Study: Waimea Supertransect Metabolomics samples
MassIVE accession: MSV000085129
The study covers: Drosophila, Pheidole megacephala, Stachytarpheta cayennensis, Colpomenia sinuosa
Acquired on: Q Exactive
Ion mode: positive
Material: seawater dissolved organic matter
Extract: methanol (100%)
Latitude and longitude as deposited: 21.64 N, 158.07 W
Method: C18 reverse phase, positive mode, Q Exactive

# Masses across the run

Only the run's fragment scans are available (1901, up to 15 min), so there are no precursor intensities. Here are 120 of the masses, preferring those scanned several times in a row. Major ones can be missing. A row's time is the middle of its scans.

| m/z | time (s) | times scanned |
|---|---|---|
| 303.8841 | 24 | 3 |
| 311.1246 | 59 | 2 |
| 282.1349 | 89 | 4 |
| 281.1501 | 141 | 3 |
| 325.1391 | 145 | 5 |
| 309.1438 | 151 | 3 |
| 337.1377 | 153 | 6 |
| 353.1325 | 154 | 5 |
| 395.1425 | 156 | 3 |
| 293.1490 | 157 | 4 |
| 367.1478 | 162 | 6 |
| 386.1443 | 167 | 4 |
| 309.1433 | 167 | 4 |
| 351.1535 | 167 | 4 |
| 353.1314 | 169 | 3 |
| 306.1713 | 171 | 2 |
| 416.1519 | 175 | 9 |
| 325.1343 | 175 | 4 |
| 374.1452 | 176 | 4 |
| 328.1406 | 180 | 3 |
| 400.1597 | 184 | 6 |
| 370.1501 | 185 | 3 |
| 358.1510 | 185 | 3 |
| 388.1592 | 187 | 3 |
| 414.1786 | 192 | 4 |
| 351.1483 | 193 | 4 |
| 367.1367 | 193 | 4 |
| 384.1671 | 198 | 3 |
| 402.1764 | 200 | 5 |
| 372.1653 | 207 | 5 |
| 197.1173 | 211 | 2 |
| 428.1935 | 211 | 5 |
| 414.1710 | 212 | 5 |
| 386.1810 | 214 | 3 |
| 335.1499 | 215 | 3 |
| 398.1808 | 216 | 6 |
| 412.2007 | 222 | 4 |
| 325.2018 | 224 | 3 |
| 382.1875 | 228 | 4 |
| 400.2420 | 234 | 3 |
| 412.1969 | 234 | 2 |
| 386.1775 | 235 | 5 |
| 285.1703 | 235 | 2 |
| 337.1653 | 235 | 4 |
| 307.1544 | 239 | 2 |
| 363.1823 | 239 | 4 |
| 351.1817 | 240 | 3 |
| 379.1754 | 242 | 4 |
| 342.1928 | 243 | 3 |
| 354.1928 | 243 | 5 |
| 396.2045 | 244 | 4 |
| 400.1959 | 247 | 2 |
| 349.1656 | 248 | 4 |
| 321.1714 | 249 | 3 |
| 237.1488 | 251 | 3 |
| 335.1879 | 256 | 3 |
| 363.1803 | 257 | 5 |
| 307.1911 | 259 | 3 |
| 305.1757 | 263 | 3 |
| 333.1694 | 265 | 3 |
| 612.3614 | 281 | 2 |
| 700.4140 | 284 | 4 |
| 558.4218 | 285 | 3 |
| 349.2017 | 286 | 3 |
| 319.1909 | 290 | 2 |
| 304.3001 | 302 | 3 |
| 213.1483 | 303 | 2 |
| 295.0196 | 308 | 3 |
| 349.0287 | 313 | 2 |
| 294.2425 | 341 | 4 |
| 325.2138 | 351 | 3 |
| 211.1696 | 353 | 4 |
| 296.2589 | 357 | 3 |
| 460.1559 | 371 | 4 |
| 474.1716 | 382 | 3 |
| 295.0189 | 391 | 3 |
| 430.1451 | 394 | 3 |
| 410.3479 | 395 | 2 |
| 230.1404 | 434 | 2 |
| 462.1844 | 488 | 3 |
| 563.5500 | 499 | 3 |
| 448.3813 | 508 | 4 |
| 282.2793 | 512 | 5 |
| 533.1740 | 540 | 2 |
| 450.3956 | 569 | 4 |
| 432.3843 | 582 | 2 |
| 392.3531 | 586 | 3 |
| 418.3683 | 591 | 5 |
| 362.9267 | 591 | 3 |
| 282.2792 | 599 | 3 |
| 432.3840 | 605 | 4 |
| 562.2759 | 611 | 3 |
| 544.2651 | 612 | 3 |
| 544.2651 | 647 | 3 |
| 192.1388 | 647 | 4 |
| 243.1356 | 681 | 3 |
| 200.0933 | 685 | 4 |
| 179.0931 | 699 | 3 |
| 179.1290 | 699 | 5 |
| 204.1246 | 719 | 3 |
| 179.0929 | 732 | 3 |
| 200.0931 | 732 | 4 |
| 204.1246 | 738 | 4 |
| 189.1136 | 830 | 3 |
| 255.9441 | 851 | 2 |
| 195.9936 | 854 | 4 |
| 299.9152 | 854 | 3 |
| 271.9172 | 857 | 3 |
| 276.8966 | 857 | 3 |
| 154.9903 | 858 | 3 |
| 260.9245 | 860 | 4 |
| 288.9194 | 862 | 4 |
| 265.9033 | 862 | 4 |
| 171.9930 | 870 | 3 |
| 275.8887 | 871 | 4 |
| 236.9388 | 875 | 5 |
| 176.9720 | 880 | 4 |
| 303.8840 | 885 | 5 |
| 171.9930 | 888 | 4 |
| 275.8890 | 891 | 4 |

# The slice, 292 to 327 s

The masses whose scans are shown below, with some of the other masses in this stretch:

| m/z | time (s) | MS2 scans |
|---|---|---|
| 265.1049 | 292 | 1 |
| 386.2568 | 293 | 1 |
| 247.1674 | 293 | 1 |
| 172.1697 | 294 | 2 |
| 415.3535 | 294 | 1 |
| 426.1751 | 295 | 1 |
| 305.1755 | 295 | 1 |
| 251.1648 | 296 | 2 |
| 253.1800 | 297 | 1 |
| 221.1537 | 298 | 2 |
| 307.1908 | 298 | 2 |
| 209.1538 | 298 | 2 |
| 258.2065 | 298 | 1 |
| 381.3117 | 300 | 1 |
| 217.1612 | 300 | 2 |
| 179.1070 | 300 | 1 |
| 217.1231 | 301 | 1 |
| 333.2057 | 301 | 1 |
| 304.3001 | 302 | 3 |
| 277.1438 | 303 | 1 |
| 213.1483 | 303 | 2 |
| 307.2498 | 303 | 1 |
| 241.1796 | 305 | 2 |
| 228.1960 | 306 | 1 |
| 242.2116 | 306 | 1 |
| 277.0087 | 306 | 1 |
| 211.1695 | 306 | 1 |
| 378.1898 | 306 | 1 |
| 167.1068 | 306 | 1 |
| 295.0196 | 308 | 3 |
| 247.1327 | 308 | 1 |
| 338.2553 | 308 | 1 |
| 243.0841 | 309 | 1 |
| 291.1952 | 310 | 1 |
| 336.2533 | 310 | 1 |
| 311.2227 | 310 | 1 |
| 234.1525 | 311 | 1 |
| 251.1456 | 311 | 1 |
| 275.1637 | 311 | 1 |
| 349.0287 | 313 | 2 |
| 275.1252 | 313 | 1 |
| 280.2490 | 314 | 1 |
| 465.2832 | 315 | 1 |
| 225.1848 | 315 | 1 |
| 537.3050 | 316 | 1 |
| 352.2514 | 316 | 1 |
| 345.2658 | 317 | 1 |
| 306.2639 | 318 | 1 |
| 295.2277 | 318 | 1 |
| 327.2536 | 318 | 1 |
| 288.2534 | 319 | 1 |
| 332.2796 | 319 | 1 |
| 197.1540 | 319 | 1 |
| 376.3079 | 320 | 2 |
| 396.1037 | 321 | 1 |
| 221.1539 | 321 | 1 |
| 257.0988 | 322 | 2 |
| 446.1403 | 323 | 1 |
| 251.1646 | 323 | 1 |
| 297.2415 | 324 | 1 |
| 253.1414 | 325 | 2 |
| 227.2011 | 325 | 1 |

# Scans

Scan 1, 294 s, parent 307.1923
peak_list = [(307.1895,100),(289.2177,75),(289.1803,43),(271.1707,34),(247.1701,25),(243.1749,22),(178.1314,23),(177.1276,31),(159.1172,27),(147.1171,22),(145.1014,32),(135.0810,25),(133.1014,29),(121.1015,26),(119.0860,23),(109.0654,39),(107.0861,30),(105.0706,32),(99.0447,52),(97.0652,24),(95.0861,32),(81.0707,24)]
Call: Small ions: 159.1172 C12H15+, 147.1171 C11H15+, 145.1014 C11H13+, 135.0810 C9H11O+, 133.1014 C10H13+, 121.1015 C9H13+, 119.0860 C9H11+, 109.0654 C7H9O+, 107.0861 C8H11+, 105.0706 C8H9+, 99.0447 C5H7O2+, 97.0652 C6H9O+, 95.0861 C7H11+, 81.0707 C6H9+. Formula: undetermined. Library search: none.

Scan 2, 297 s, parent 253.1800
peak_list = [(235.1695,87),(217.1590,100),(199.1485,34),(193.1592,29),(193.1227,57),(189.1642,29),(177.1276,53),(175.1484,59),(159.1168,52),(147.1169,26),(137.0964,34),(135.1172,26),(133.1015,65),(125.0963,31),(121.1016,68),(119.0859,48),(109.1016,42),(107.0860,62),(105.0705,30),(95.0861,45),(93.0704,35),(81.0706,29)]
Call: Composition C15H25O3+; not identified further.
Peak formulas, by exact mass:
  81.0706 = C6H9+
  93.0704 = C7H9+
  95.0861 = C7H11+
  105.0705 = C8H9+
  107.0860 = C8H11+
  109.1016 = C8H13+
  119.0859 = C9H11+
  121.1016 = C9H13+
  125.0963 = C8H13O+
  133.1015 = C10H13+
  135.1172 = C10H15+
  137.0964 = C9H13O+
  147.1169 = C11H15+
  159.1168 = C12H15+
  175.1484 = C13H19+ (C2H6O3 lost)
  177.1276 = C12H17O+ (C3H8O2 lost)
  189.1642 = C14H21+ (CH2O2 + H2O lost)
  193.1227 = C12H17O2+ (C3H8O lost)
  193.1592 = C13H21O+ (C2H4O2 lost)
  199.1485 = C15H19+ (3 H2O lost)
  217.1590 = C15H21O+ (2 H2O lost)
  235.1695 = C15H23O2+ (H2O lost)

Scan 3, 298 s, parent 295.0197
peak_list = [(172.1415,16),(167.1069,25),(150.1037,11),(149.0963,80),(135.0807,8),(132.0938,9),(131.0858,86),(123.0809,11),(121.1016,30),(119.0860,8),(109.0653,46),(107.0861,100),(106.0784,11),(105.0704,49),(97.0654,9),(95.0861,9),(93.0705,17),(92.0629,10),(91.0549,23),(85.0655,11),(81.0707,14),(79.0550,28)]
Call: Small ions: 93.0705 C7H9+, 91.0549 C7H7+, 85.0655 C5H9O+, 81.0707 C6H9+, 79.0550 C6H7+. Formula: undetermined. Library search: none.

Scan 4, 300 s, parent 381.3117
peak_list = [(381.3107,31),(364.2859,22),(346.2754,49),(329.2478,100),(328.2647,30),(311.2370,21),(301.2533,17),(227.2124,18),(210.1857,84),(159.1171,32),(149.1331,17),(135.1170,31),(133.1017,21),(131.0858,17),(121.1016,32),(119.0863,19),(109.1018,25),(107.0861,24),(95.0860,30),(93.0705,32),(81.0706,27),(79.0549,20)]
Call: Best ion formula, uncertain: C22H41N2O3+. This scan alone may not settle the call.
Peak formulas, by exact mass:
  79.0549 = C6H7+
  81.0706 = C6H9+
  93.0705 = C7H9+
  95.0860 = C7H11+
  107.0861 = C8H11+
  109.1018 = C8H13+
  119.0863 = C9H11+
  121.1016 = C9H13+
  131.0858 = C10H11+
  133.1017 = C10H13+
  135.1170 = C10H15+
  149.1331 = C11H17+
  159.1171 = C12H15+
  210.1857 = C13H24NO+
  227.2124 = C13H27N2O+
  301.2533 = C21H33O+
  328.2647 = C22H34NO+ (2 H2O + NH3 lost)
  346.2754 = C22H36NO2+ (H2O + NH3 lost)
  364.2859 = C22H38NO3+ (NH3 lost)
  381.3107 = precursor

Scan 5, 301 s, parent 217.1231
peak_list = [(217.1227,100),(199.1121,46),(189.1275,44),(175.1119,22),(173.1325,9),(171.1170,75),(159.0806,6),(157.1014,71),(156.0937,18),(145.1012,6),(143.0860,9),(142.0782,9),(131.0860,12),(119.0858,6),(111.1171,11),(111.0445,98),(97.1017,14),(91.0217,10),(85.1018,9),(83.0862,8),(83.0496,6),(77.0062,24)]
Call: Composition C14H17O2+; not identified further.
Peak formulas, by exact mass:
  83.0496 = C5H7O+
  83.0862 = C6H11+
  85.1018 = C6H13+
  97.1017 = C7H13+
  111.0445 = C6H7O2+
  119.0858 = C9H11+ (C5H6O2 lost)
  131.0860 = C10H11+ (C4H6O2 lost)
  143.0860 = C11H11+ (C3H6O2 lost)
  145.1012 = C11H13+ (C3H4O2 lost)
  156.0937 = C12H12+•
  157.1014 = C12H13+ (C2H4O2 lost)
  159.0806 = C11H11O+ (C3H6O lost)
  171.1170 = C13H15+ (CH2O2 lost)
  173.1325 = C13H17+ (CO2 lost)
  175.1119 = C12H15O+ (C2H2O lost)
  189.1275 = C13H17O+ (CO lost)
  199.1121 = C14H15O+ (H2O lost)
  217.1227 = precursor

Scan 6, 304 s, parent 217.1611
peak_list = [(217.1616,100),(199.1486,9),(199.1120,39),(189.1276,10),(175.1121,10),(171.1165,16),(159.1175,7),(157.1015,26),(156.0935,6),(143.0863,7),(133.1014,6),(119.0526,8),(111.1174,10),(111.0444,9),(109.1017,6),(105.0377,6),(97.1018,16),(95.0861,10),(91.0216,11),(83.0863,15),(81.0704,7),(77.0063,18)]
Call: Ion C12H25OS+, likely [M+H]+ of C12H24OS; structure open.

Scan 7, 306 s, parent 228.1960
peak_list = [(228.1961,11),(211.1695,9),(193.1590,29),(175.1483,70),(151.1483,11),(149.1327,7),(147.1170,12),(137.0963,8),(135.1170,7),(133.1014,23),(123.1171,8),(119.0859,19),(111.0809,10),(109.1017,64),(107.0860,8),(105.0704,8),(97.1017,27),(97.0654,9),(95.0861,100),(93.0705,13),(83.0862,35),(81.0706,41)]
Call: Composition C13H26NO2+; not identified further.
Peak formulas, by exact mass:
  81.0706 = C6H9+
  83.0862 = C6H11+
  93.0705 = C7H9+
  95.0861 = C7H11+
  97.0654 = C6H9O+
  97.1017 = C7H13+
  105.0704 = C8H9+
  107.0860 = C8H11+
  109.1017 = C8H13+
  111.0809 = C7H11O+
  119.0859 = C9H11+
  123.1171 = C9H15+
  133.1014 = C10H13+
  135.1170 = C10H15+
  147.1170 = C11H15+
  149.1327 = C11H17+
  151.1483 = C11H19+ (C2H7NO2 lost)
  175.1483 = C13H19+ (2 H2O + NH3 lost)
  193.1590 = C13H21O+ (H2O + NH3 lost)
  211.1695 = C13H23O2+ (NH3 lost)
  228.1961 = precursor

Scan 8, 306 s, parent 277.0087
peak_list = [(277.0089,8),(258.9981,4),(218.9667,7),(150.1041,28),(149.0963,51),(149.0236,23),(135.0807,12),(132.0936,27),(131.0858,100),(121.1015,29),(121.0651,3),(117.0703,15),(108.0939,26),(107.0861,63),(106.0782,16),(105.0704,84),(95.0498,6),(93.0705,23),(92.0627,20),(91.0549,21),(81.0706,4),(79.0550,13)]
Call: Formula: undetermined. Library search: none.

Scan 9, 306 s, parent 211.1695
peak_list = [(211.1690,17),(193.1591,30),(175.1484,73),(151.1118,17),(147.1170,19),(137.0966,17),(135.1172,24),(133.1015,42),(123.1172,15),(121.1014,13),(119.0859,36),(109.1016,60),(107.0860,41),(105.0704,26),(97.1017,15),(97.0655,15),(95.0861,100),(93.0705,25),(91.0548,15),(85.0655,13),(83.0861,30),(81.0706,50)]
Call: Probably FA 13:1;O, C13H24O3, as [M+H-H2O]+.
Peak formulas, by exact mass:
  81.0706 = C6H9+
  83.0861 = C6H11+
  85.0655 = C5H9O+
  91.0548 = C7H7+
  93.0705 = C7H9+
  95.0861 = C7H11+
  97.0655 = C6H9O+
  97.1017 = C7H13+
  105.0704 = C8H9+
  107.0860 = C8H11+
  109.1016 = C8H13+
  121.1014 = C9H13+ (C4H10O2 lost)
  123.1172 = C9H15+ (C4H8O2 lost)
  133.1015 = C10H13+
  135.1172 = C10H15+ (C3H8O2 lost)
  137.0966 = C9H13O+ (C4H10O lost)
  147.1170 = C11H15+
  151.1118 = C10H15O+ (C3H8O lost)
  175.1484 = C13H19+ (2 H2O lost)
  193.1591 = C13H21O+ (H2O lost)
  211.1690 = precursor

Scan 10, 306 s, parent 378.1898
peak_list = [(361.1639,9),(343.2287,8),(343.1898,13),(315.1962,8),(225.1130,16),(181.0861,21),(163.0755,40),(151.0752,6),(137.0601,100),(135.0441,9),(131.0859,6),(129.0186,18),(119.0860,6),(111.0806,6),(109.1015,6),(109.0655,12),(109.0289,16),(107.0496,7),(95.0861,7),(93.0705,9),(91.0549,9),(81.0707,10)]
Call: [M+NH4]+ of C20H24O6; best candidate, uncertain: Dibenzo-18-crown-6, c1ccc2c(c1)OCCOCCOc1ccccc1OCCOCCO2. Class: Organooxygen compounds.
Peak formulas, by exact mass:
  81.0707 = C6H9+
  91.0549 = C7H7+
  93.0705 = C7H9+
  95.0861 = C7H11+
  107.0496 = C7H7O+
  109.0289 = C6H5O2+
  109.0655 = C7H9O+
  109.1015 = C8H13+
  111.0806 = C7H11O+
  119.0860 = C9H11+
  129.0186 = C5H5O4+
  131.0859 = C10H11+
  135.0441 = C8H7O2+
  137.0601 = C8H9O2+
  151.0752 = C9H11O2+
  163.0755 = C10H11O2+
  181.0861 = C10H13O3+
  225.1130 = C12H17O4+
Candidates for C20H24O6 [M+NH4]+, with the chance of each:
  Dibenzo-18-crown-6, c1ccc2c(c1)OCCOCCOc1ccccc1OCCOCCO2 (65%)
  c1ccc2c(c1)OCCOCCOCCOc1ccccc1OCCO2 (7%)
  not listed (28%)

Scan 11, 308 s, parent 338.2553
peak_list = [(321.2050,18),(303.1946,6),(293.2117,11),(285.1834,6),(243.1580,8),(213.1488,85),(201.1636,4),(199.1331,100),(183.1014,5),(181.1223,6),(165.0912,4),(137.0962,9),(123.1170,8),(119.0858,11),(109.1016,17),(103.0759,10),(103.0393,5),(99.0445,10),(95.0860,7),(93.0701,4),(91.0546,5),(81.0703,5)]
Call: Ion C16H36NO6+, likely [M+NH4]+ of C16H32O6; structure open. Much of the strong signal is not assigned to this ion.

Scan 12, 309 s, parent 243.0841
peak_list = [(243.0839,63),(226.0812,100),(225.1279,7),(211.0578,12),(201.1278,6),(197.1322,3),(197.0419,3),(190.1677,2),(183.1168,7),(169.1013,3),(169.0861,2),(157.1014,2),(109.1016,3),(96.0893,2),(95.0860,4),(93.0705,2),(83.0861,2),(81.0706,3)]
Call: Ion C15H15OS+, likely [M+H]+ of C15H14OS; structure open.
Peak formulas, by exact mass:
  95.0860 = C7H11+
  183.1168 = C14H15+ (COS lost)
  211.0578 = C14H11S+ (CH4O lost)
  226.0812 = C15H14S+•
  243.0839 = precursor
Candidates for C15H14OS [M+H]+, with the chance of each:
  9,9-dimethylthioxanthene 10-oxide, CC1(C)c2ccccc2S(=O)c2ccccc21 (10%)
  2,7-dimethyl-9H-thioxanthene 10-oxide, Cc1ccc2c(c1)Cc1cc(C)ccc1S2=O (7%)
  2-ethyl-8-methyldibenzothiophene 5-oxide, CCc1ccc2c(c1)-c1cc(C)ccc1S2=O (4%)
  1,2-dimethyl-9H-thioxanthene 10-oxide, Cc1ccc2c(c1C)Cc1ccccc1S2=O (4%)
  not listed (75%)

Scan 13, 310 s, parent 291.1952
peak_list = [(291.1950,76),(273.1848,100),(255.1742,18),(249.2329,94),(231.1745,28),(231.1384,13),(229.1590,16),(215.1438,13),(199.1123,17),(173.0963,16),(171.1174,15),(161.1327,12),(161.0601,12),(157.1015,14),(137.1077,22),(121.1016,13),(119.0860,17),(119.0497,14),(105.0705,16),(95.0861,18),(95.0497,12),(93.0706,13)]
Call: Ion C18H27O3+, likely [M+H]+ of C18H26O3; structure open.
Peak formulas, by exact mass:
  93.0706 = C7H9+
  95.0497 = C6H7O+
  95.0861 = C7H11+
  105.0705 = C8H9+
  119.0497 = C8H7O+
  119.0860 = C9H11+
  121.1016 = C9H13+
  157.1015 = C12H13+
  161.0601 = C10H9O2+
  161.1327 = C12H17+
  171.1174 = C13H15+
  173.0963 = C12H13O+
  215.1438 = C15H19O+ (C3H8O2 lost)
  229.1590 = C16H21O+ (C2H6O2 lost)
  231.1384 = C15H19O2+ (C3H8O lost)
  231.1745 = C16H23O+ (C2H4O2 lost)
  273.1848 = C18H25O2+ (H2O lost)
  291.1950 = precursor

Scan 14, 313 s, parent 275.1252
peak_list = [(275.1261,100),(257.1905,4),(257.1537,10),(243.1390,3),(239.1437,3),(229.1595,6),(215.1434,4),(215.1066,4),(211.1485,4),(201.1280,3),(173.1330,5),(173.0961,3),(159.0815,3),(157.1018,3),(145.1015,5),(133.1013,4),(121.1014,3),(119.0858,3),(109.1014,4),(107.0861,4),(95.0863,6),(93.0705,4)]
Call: Ion C14H20NaO4+, likely [M+Na]+ of C14H20O4; structure open.
Peak formulas, by exact mass:
  93.0705 = C7H9+
  95.0863 = C7H11+
  107.0861 = C8H11+
  109.1014 = C8H13+
  119.0858 = C9H11+
  121.1014 = C9H13+
  133.1013 = C10H13+
  145.1015 = C11H13+
  157.1018 = C12H13+
  159.0815 = C11H11O+
  173.0961 = C12H13O+
  173.1330 = C13H17+
  201.1280 = C14H17O+
  215.1066 = C14H15O2+
  275.1261 = precursor

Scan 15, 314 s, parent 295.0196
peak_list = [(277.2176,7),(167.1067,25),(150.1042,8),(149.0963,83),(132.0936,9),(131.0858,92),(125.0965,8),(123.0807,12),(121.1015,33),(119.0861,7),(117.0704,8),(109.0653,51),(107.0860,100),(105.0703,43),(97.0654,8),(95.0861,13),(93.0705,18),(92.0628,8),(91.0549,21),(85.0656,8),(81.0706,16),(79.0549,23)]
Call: Small ions: 93.0705 C7H9+, 91.0549 C7H7+, 85.0656 C5H9O+, 81.0706 C6H9+, 79.0549 C6H7+. Formula: undetermined. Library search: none.

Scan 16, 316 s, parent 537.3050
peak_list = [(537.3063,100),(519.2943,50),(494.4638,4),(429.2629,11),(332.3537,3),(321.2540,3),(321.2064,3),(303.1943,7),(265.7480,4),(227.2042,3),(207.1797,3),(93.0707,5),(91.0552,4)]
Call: Small ions: 93.0707 C7H9+, 91.0552 C7H7+. Candidate ion formulas, none certain: C28H42N4NaO5+ 0.15. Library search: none.

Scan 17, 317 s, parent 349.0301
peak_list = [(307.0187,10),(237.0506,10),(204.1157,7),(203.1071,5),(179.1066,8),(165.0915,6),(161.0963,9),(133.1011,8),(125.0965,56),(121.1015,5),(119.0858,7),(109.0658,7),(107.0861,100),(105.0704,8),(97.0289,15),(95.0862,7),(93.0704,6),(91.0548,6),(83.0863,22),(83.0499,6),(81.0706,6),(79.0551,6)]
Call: Small ions: 133.1011 C10H13+, 125.0965 C8H13O+, 121.1015 C9H13+, 119.0858 C9H11+, 109.0658 C7H9O+, 107.0861 C8H11+, 105.0704 C8H9+, 97.0289 C5H5O2+, 95.0862 C7H11+, 93.0704 C7H9+, 91.0548 C7H7+, 83.0863 C6H11+, 83.0499 C5H7O+, 81.0706 C6H9+, 79.0551 C6H7+. Candidate ion formulas, none certain: C14H14BrN4O2+ 0.21. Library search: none.

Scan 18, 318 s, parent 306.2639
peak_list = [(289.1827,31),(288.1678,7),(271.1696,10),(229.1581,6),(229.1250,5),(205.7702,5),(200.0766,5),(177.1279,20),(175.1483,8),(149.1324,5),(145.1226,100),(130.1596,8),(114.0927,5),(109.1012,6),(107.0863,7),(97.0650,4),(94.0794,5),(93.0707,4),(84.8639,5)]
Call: Best ion formula, uncertain: C16H36NO4+.
Peak formulas, by exact mass:
  93.0707 = C7H9+
  97.0650 = C6H9O+
  107.0863 = C8H11+
  109.1012 = C8H13+
  114.0927 = C6H12NO+
  130.1596 = C8H20N+
  145.1226 = C8H17O2+
  149.1324 = C11H17+
  175.1483 = C13H19+

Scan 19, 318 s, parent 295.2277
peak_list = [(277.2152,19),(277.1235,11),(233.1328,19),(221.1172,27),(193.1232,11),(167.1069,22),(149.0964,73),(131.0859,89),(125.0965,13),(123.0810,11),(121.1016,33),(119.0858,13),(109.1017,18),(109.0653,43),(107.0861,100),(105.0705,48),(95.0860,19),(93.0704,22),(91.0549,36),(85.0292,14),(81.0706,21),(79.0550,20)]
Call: Composition C18H31O3+; not identified further.
Peak formulas, by exact mass:
  79.0550 = C6H7+
  81.0706 = C6H9+
  85.0292 = C4H5O2+
  91.0549 = C7H7+
  93.0704 = C7H9+
  95.0860 = C7H11+
  105.0705 = C8H9+
  107.0861 = C8H11+
  109.0653 = C7H9O+
  109.1017 = C8H13+
  119.0858 = C9H11+
  121.1016 = C9H13+
  123.0810 = C8H11O+
  125.0965 = C8H13O+
  131.0859 = C10H11+
  149.0964 = C10H13O+
  167.1069 = C10H15O2+
  193.1232 = C12H17O2+

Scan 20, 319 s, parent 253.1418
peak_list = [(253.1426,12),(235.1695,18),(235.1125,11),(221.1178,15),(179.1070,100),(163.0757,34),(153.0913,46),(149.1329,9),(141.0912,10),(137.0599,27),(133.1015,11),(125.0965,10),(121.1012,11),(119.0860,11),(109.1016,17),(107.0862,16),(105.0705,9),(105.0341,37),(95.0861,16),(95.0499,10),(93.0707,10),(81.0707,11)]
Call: Best ion formula, uncertain: C12H22NaO4+. This scan alone may not settle the call.
Peak formulas, by exact mass:
  81.0707 = C6H9+
  93.0707 = C7H9+
  95.0499 = C6H7O+
  95.0861 = C7H11+
  105.0341 = C7H5O+
  105.0705 = C8H9+
  107.0862 = C8H11+
  109.1016 = C8H13+
  119.0860 = C9H11+
  121.1012 = C9H13+
  125.0965 = C8H13O+
  133.1015 = C10H13+
  137.0599 = C8H9O2+
  141.0912 = C8H13O2+
  149.1329 = C11H17+
  153.0913 = C9H13O2+
  179.1070 = C11H15O2+
  253.1426 = precursor

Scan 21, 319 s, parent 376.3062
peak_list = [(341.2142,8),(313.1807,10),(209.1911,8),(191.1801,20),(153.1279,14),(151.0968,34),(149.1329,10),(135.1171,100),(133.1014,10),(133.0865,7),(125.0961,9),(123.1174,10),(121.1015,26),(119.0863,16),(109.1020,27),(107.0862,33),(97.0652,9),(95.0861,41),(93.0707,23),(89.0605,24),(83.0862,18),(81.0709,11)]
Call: Ion C20H42NO5+, likely [M+NH4]+ of C20H38O5; structure open.
Peak formulas, by exact mass:
  81.0709 = C6H9+
  83.0862 = C6H11+
  93.0707 = C7H9+
  95.0861 = C7H11+
  97.0652 = C6H9O+
  107.0862 = C8H11+
  109.1020 = C8H13+
  119.0863 = C9H11+
  121.1015 = C9H13+
  123.1174 = C9H15+
  125.0961 = C8H13O+
  133.1014 = C10H13+
  135.1171 = C10H15+
  149.1329 = C11H17+
  151.0968 = C6H15O4+
  153.1279 = C10H17O+
  191.1801 = C14H23+

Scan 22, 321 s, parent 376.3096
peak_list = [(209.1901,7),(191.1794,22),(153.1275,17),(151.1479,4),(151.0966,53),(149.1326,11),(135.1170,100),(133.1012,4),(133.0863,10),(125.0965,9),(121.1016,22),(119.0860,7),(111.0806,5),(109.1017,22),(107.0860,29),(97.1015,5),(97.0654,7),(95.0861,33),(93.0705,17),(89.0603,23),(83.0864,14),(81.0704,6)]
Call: Small ions: 149.1326 C11H17+, 135.1170 C10H15+, 133.0863 C6H13O3+, 125.0965 C8H13O+, 121.1016 C9H13+, 119.0860 C9H11+, 109.1017 C8H13+, 107.0860 C8H11+, 97.0654 C6H9O+, 95.0861 C7H11+, 93.0705 C7H9+, 89.0603 C4H9O2+, 83.0864 C6H11+, 81.0704 C6H9+. Formula: undetermined. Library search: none.

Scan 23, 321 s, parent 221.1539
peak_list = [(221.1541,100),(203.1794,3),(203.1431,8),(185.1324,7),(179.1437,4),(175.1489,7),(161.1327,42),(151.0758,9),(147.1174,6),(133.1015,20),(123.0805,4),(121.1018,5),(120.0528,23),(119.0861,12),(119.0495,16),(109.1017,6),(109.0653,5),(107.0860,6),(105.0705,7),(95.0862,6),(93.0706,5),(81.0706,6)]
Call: Composition C14H21O2+; not identified further.
Peak formulas, by exact mass:
  81.0706 = C6H9+
  93.0706 = C7H9+
  95.0862 = C7H11+
  105.0705 = C8H9+
  107.0860 = C8H11+
  109.0653 = C7H9O+
  109.1017 = C8H13+
  119.0495 = C8H7O+
  119.0861 = C9H11+
  121.1018 = C9H13+
  123.0805 = C8H11O+ (C6H10O lost)
  133.1015 = C10H13+ (C4H8O2 lost)
  147.1174 = C11H15+ (C3H6O2 lost)
  151.0758 = C9H11O2+ (C5H10 lost)
  161.1327 = C12H17+ (C2H4O2 lost)
  175.1489 = C13H19+ (CH2O2 lost)
  179.1437 = C12H19O+ (C2H2O lost)
  185.1324 = C14H17+ (2 H2O lost)
  203.1431 = C14H19O+ (H2O lost)
  221.1541 = precursor

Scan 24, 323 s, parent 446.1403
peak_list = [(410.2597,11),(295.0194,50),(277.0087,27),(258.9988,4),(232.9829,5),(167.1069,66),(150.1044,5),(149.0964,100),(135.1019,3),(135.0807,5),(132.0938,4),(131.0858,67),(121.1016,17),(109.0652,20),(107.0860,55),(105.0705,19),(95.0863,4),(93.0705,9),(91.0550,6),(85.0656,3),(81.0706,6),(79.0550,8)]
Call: Small ions: 131.0858 C10H11+, 121.1016 C9H13+, 109.0652 C7H9O+, 107.0860 C8H11+, 105.0705 C8H9+, 93.0705 C7H9+, 91.0550 C7H7+, 81.0706 C6H9+, 79.0550 C6H7+. Candidate ion formulas, none certain: C17H24N3O11+ 0.48. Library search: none.

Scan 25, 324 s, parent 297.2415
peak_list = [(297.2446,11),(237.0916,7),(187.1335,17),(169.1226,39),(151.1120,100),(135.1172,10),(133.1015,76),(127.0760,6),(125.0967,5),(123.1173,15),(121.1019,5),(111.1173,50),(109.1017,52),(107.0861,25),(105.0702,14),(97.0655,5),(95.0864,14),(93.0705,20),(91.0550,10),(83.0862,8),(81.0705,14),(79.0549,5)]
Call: Composition C18H33O3+; not identified further.
Peak formulas, by exact mass:
  79.0549 = C6H7+
  81.0705 = C6H9+
  83.0862 = C6H11+
  91.0550 = C7H7+
  93.0705 = C7H9+
  95.0864 = C7H11+
  97.0655 = C6H9O+
  105.0702 = C8H9+
  107.0861 = C8H11+
  109.1017 = C8H13+
  111.1173 = C8H15+
  121.1019 = C9H13+
  123.1173 = C9H15+
  125.0967 = C8H13O+
  127.0760 = C7H11O2+
  133.1015 = C10H13+
  135.1172 = C10H15+
  151.1120 = C10H15O+
  169.1226 = C10H17O2+
  187.1335 = C10H19O3+
  297.2446 = precursor

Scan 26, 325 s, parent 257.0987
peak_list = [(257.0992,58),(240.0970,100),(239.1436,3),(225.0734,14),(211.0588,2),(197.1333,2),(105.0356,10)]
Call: Ion C16H17OS+, likely [M+H]+ of C16H16OS; structure open. This scan alone may not settle the call.
Peak formulas, by exact mass:
  225.0734 = C15H13S+ (CH4O lost)
  240.0970 = C16H16S+•
  257.0992 = precursor

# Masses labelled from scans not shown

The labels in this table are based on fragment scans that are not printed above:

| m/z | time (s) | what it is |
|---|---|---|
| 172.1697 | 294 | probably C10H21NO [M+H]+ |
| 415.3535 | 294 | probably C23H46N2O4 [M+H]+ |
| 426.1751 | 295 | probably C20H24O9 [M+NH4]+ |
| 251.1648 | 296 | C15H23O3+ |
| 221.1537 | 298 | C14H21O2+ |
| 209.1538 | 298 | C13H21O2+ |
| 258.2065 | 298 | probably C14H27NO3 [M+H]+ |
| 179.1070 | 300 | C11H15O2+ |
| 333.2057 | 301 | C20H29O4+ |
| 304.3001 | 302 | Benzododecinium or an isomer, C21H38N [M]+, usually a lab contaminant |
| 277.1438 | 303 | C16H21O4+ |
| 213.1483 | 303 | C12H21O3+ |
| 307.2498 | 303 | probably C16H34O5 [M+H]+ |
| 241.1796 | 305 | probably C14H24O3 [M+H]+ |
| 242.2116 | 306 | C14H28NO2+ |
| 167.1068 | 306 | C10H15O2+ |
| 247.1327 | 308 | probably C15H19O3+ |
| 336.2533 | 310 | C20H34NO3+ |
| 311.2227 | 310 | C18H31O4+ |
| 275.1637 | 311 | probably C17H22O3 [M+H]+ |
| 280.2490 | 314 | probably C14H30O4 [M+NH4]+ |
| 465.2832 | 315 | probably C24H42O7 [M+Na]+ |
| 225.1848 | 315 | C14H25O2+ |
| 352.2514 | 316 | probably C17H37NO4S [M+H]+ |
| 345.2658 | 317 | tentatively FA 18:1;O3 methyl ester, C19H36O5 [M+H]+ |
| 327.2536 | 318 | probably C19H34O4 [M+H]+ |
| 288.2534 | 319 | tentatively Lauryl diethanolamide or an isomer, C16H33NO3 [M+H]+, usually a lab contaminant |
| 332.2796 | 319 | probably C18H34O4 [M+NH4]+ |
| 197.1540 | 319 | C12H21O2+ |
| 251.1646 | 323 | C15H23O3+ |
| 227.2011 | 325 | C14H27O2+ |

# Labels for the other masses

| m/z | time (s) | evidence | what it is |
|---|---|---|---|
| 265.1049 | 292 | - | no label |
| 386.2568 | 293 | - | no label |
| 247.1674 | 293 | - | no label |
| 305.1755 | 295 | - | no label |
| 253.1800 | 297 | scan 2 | C15H25O3+ |
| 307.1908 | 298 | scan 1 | no label |
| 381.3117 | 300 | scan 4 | tentatively C22H41N2O3+ |
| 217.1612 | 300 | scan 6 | probably C12H24OS [M+H]+ |
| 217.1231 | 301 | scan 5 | C14H17O2+ |
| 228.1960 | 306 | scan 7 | C13H26NO2+ |
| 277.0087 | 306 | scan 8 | no label |
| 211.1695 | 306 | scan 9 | likely FA 13:1;O, C13H24O3 [M+H-H2O]+ |
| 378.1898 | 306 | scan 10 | tentatively Dibenzo-18-crown-6, C20H24O6 [M+NH4]+, usually a lab contaminant |
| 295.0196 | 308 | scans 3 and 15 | no label |
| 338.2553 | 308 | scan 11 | probably C16H32O6 [M+NH4]+ (the spectrum may be mixed) |
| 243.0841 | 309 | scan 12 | probably C15H14OS [M+H]+ |
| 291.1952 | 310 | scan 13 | probably C18H26O3 [M+H]+ |
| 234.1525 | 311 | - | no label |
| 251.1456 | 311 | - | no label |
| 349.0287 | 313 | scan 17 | no label |
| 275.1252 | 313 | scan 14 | probably C14H20O4 [M+Na]+ |
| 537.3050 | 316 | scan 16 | no label |
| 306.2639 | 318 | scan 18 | tentatively C16H36NO4+ |
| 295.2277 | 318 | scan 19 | C18H31O3+ |
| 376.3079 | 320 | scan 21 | probably C20H38O5 [M+NH4]+ |
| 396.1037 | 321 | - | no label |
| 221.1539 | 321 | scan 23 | C14H21O2+ |
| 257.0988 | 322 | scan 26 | probably C16H16OS [M+H]+ |
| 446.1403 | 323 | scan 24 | no label |
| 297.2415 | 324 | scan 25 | C18H33O3+ |
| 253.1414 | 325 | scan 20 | tentatively C12H22NaO4+ |